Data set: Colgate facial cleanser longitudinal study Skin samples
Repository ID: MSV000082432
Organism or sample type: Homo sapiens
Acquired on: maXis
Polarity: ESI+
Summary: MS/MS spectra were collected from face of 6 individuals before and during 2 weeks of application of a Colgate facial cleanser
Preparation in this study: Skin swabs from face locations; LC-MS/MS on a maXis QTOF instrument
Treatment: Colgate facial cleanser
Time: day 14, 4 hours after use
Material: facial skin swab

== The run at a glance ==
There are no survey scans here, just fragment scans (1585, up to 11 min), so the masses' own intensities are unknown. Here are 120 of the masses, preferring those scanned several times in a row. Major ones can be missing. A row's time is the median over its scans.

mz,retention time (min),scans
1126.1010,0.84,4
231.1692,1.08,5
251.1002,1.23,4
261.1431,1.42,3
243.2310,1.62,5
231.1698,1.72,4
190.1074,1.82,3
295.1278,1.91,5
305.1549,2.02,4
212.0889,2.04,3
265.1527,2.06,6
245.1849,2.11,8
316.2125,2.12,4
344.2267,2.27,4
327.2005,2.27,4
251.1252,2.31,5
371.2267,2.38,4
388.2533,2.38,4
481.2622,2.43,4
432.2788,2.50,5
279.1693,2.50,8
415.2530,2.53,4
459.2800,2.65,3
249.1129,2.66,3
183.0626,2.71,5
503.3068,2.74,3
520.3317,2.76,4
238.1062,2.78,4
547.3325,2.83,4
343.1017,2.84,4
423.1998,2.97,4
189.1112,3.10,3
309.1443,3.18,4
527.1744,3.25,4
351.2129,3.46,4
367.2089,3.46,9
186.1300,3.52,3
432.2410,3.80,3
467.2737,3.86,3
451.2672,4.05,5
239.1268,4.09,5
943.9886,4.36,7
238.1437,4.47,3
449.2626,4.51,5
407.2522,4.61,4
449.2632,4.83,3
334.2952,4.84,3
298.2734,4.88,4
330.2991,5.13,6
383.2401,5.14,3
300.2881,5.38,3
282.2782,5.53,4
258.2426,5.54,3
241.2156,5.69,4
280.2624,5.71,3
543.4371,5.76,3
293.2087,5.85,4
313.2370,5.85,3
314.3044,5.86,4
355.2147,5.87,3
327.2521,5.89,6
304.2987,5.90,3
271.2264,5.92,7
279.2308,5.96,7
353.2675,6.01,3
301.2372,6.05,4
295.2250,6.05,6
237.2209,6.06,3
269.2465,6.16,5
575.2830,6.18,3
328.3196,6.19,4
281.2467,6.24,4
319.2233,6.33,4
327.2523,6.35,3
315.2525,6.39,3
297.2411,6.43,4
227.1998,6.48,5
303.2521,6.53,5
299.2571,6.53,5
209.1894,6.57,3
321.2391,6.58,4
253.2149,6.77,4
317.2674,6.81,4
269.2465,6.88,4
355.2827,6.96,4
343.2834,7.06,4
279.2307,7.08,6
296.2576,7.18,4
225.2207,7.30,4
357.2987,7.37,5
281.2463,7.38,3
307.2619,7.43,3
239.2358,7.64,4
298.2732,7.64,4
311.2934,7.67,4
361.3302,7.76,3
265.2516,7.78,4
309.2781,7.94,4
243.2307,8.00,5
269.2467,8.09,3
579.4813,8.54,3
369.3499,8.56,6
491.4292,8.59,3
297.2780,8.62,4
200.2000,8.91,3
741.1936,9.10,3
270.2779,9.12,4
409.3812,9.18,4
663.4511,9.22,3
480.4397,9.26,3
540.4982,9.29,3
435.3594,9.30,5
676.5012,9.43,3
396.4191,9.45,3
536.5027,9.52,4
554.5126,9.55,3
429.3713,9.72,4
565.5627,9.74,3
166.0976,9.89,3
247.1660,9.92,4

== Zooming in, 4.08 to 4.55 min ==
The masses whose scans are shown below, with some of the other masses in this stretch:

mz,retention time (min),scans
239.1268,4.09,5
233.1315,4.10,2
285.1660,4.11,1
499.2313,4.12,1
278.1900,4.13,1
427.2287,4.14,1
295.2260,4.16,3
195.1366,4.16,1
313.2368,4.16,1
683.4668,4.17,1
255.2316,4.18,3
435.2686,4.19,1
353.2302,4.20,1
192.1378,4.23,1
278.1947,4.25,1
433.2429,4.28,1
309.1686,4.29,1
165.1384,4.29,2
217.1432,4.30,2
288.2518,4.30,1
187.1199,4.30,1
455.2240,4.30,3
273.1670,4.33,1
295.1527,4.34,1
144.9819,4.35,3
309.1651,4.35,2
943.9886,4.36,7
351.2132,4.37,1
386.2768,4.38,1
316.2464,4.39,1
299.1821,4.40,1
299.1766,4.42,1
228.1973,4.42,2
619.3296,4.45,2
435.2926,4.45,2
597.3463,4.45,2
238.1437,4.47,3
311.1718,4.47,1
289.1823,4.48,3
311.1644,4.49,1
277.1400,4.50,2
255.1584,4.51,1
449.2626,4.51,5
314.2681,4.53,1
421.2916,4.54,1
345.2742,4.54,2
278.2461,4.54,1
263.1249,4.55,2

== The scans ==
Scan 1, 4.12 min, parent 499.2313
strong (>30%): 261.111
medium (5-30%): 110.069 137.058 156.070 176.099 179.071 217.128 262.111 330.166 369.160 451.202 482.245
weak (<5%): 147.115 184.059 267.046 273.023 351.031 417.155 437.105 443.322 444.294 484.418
Best ion formula, uncertain: C26H36NaO8+. A better scan would help confirm this. (p = 0.83).
Peak formulas, by exact mass: 267.046 = C10H12NaO7+ | 261.111 = C15H17O4+ | 137.058 = C8H9O2+

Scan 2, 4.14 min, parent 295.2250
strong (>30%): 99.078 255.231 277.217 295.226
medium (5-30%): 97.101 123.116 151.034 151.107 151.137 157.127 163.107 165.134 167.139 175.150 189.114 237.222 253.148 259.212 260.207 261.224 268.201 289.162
Best ion formula, uncertain: C18H31O3+.

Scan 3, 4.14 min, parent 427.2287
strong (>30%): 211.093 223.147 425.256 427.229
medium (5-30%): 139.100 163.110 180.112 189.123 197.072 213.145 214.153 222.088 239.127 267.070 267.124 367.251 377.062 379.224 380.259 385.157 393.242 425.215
Composition C20H36NaO8+; not identified further. This ion alone may not settle the call.

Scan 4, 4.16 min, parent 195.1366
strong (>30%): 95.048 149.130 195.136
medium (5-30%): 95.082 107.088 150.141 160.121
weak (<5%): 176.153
Composition C12H19O2+; not identified further. A better scan would help confirm this.

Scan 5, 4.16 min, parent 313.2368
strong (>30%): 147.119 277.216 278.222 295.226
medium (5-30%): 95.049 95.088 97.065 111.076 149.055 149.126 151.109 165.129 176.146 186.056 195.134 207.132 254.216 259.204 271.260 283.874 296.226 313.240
Ion C18H33O4+, likely [M+H]+ of C18H32O4; structure open. Much of the strong signal is not assigned to this ion.

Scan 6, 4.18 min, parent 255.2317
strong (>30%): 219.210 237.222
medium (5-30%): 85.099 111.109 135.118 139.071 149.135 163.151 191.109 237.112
Ion C16H31O2+, likely [M+H]+ of C16H30O2; structure open. (p = 0.90).
Peak formulas, by exact mass: 237.222 = C16H29O+ (loss of H2O) | 219.210 = C16H27+ (loss of 2 H2O)

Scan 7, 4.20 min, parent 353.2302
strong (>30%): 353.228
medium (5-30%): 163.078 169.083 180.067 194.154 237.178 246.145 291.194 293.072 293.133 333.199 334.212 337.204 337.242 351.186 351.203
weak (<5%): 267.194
Best ion formula, uncertain: C20H33O5+. A better scan would help confirm this.

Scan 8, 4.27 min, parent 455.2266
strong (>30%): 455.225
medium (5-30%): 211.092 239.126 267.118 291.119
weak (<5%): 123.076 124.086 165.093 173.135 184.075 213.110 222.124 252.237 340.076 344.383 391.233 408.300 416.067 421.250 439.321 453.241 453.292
Best ion formula, uncertain: C21H36NaO9+.
Peak formulas, by exact mass: 455.225 = precursor | 391.233 = C19H35O8+ (loss of C2HNaO) | 291.119 = C14H20NaO5+ (loss of C7H16O4) | 267.118 = C12H20NaO5+ (loss of C9H16O4) | 211.092 = C9H16NaO4+

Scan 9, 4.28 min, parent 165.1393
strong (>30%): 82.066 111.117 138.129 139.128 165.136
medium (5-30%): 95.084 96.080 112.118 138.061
Ion C10H17N2+, likely [M+H]+ of C10H16N2; structure open.

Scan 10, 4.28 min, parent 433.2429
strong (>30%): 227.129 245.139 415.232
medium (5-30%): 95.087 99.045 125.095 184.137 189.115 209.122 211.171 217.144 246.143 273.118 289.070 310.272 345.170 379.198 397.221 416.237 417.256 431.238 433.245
Best ion formula, uncertain: C21H37O9+. A better scan would help confirm this.

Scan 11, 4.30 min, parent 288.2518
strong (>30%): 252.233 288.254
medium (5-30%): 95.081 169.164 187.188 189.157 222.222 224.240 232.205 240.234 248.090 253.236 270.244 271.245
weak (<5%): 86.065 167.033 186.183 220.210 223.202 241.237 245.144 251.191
Composition C16H34NO3+; not identified further. A better scan would help confirm this. (p = 0.92).
Peak formulas, by exact mass: 288.254 = precursor | 252.233 = C16H30NO+ (loss of 2 H2O)

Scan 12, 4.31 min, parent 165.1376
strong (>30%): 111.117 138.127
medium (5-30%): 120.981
Ion C10H17N2+, likely [M+H]+ of C10H16N2; structure open. (p = 0.84).
Possible structures for C10H16N2 [M+H]+ (probability): 1,8-diisocyanooctane, [C-]#[N+]CCCCCCCC[N+]#[C-]: 0.13 | 2,5-diisocyano-2,5-dimethylhexane, [C-]#[N+]C(C)(C)CCC(C)(C)[N+]#[C-]: 0.06 | 2,2,5,5-tetramethylhexanedinitrile, CC(C)(C#N)CCC(C)(C)C#N: 0.06 | none of these: 0.75
Peak formulas, by exact mass: 138.127 = C9H16N+ (loss of HCN) | 111.117 = C8H15+ (loss of C2H2N2)

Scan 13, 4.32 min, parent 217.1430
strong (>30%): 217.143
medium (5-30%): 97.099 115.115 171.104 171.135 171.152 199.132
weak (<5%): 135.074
Ion C11H21O4+, likely [M+H]+ of C11H20O4; structure open.

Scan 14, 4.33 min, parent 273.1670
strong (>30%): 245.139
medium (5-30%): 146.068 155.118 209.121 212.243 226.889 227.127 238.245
Best ion formula, uncertain: C14H25O5+. A better scan would help confirm this.

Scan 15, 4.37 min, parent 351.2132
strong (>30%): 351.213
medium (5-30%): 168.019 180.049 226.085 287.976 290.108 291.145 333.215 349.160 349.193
Best ion formula, uncertain: C20H31O5+. A better scan would help confirm this.

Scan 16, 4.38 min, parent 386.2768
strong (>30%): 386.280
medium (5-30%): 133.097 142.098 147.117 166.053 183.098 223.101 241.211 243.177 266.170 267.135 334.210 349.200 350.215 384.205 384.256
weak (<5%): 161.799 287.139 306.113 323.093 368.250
Best ion formula, uncertain: C23H36N3O2+. A better scan would help confirm this.

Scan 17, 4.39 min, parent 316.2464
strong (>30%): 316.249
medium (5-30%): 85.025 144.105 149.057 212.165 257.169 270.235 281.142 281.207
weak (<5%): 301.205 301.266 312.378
Best ion formula, uncertain: C17H34NO4+. A better scan would help confirm this.

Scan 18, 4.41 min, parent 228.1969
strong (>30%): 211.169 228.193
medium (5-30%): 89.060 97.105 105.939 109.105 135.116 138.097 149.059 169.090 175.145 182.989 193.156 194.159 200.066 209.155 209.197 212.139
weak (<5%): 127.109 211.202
Composition C13H26NO2+; not identified further. A better scan would help confirm this.

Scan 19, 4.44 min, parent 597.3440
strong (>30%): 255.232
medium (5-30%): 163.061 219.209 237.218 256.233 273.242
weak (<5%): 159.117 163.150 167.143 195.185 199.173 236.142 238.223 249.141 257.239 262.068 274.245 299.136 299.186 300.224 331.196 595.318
Best ion formula, uncertain: C28H53O13+. A better scan would help confirm this. (p = 0.90).
Possible structures for C28H52O13 [M+H]+ (probability): COC(=O)CCCCCCCCCCCCCCOC1OC(CO)C(OC2OC(CO)C(O)C(O)C2O)C(O)C1O: 0.11 | CC(CCCCCCCCCCCCCC(=O)O)OC1OC(CO)C(O)C(O)C1OC1OC(CO)C(O)C(O)C1O: 0.09 | COC(=O)CCCCCCCCCCCCCCOC1OC(COC2OC(CO)C(O)C(O)C2O)C(O)C(O)C1O: 0.08 | O=C(O)CCCCCCCCCCCCCCCOC1OC(CO)C(O)C(O)C1OC1OC(CO)C(O)C(O)C1O: 0.05 | CCCCCCCC(O)C(CCCCCC)C(=O)OCC1OC(OC2OC(CO)C(O)C(O)C2O)C(O)C(O)C1O: 0.04 | none of these: 0.63
Peak formulas, by exact mass: 273.242 = C16H33O3+ | 255.232 = C16H31O2+ | 219.209 = C16H27+

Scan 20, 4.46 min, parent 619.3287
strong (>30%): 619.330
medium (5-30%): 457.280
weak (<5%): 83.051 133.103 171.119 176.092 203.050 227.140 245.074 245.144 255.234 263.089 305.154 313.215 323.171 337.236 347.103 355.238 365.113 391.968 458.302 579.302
Best ion formula, uncertain: C28H52NaO13+. This ion alone may not settle the call.

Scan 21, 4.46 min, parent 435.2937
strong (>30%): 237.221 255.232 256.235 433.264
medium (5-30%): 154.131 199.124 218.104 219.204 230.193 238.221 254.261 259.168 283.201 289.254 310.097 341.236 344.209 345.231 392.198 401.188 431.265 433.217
Best ion formula, uncertain: C22H43O8+.

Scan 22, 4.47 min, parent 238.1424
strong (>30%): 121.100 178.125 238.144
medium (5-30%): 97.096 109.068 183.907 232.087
Best ion formula, uncertain: C13H20NO3+. A better scan would help confirm this.

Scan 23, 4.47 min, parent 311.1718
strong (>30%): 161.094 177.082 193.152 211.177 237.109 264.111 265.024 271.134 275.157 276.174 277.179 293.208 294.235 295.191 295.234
Best ion formula, uncertain: C17H24N2NaO2+. This ion alone may not settle the call.

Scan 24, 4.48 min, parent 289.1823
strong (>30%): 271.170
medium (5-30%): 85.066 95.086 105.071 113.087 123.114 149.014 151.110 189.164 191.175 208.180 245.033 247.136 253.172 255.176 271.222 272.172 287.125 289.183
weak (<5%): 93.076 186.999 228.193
Ion C15H29O3S+, likely [M+H]+ of C15H28O3S; structure open. A better scan would help confirm this. (p = 0.74).
Peak formulas, by exact mass: 289.183 = precursor | 271.170 = C15H27O2S+ (loss of H2O) | 247.136 = C12H23O3S+ (loss of C3H6) | 189.164 = C14H21+ | 151.110 = C10H15O+ | 95.086 = C7H11+ (loss of C8H18O3S) | 85.066 = C5H9O+

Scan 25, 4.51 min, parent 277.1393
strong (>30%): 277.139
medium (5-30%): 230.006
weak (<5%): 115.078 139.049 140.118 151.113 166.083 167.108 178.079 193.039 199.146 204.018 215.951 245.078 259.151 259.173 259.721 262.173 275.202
Best ion formula, uncertain: C14H22NaO4+. A better scan would help confirm this.

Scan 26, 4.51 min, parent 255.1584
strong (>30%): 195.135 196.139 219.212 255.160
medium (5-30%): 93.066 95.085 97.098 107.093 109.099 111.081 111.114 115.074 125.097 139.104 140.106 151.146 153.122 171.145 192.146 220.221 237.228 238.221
Losses from the precursor: C2H4O2 to 195.135.

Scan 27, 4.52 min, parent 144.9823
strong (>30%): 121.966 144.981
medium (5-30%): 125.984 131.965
Best ion formula, uncertain: C5H2N2NaS+. A better scan would help confirm this.

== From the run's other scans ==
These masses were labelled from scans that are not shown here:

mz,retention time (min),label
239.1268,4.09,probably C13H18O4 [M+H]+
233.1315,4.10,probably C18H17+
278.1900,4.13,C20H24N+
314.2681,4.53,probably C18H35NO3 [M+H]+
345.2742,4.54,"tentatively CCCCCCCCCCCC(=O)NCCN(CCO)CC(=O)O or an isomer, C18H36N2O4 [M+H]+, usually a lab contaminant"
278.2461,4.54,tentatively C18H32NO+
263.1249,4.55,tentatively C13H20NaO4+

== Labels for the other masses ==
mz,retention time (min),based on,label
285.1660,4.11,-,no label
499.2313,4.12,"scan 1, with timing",probably [2M+Na]+ of the molecule that gives 239.1268 (C13H18O4)
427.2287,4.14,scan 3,probably C20H36NaO8+
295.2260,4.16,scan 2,tentatively C18H31O3+
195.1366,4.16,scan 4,probably C12H19O2+
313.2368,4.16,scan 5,probably C18H32O4 [M+H]+ (the spectrum may be mixed)
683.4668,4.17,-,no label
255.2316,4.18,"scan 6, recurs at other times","probably C16H30O2 [M+H]+ (perhaps background, or a peak's tail)"
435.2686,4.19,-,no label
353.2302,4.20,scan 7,tentatively C20H33O5+
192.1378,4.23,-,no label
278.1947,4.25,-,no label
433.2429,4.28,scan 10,tentatively C21H37O9+
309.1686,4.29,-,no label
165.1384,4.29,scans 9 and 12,probably C10H16N2 [M+H]+
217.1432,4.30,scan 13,probably C11H20O4 [M+H]+
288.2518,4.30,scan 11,probably C16H34NO3+
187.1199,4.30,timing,probably [M+Na]+ of the molecule that gives 165.1384 (C10H16N2)
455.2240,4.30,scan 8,tentatively C21H36NaO9+
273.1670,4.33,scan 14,tentatively C14H25O5+
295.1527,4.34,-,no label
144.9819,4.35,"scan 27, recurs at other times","tentatively C5H2N2NaS+ (perhaps background, or a peak's tail)"
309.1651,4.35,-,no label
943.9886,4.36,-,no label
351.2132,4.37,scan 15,tentatively C20H31O5+
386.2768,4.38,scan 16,tentatively C23H36N3O2+
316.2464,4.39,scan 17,tentatively C17H34NO4+
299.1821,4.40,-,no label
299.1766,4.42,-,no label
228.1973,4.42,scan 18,probably C13H26NO2+
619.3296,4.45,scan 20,tentatively C28H52NaO13+
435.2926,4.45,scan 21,tentatively C22H43O8+
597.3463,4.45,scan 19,tentatively C28H53O13+
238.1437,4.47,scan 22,tentatively C13H20NO3+
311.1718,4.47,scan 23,tentatively C17H24N2NaO2+
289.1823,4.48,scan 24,probably C15H28O3S [M+H]+
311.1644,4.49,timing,probably [M+Na]+ of the molecule that gives 289.1823 (C15H28O3S)
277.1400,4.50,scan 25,tentatively C14H22NaO4+
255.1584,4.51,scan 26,no label
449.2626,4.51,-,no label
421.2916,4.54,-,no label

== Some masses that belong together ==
- At 4.09 min, 2 masses probably come from one molecule, C13H18O4: 239.1268 [M+H]+ and 499.2313 [2M+Na]+.
- At 4.29 min, 2 masses probably come from one molecule, C10H16N2: 165.1384 [M+H]+ and 187.1199 [M+Na]+.
- At 4.48 min, 2 masses probably come from one molecule, C15H28O3S: 289.1823 [M+H]+ and 311.1644 [M+Na]+.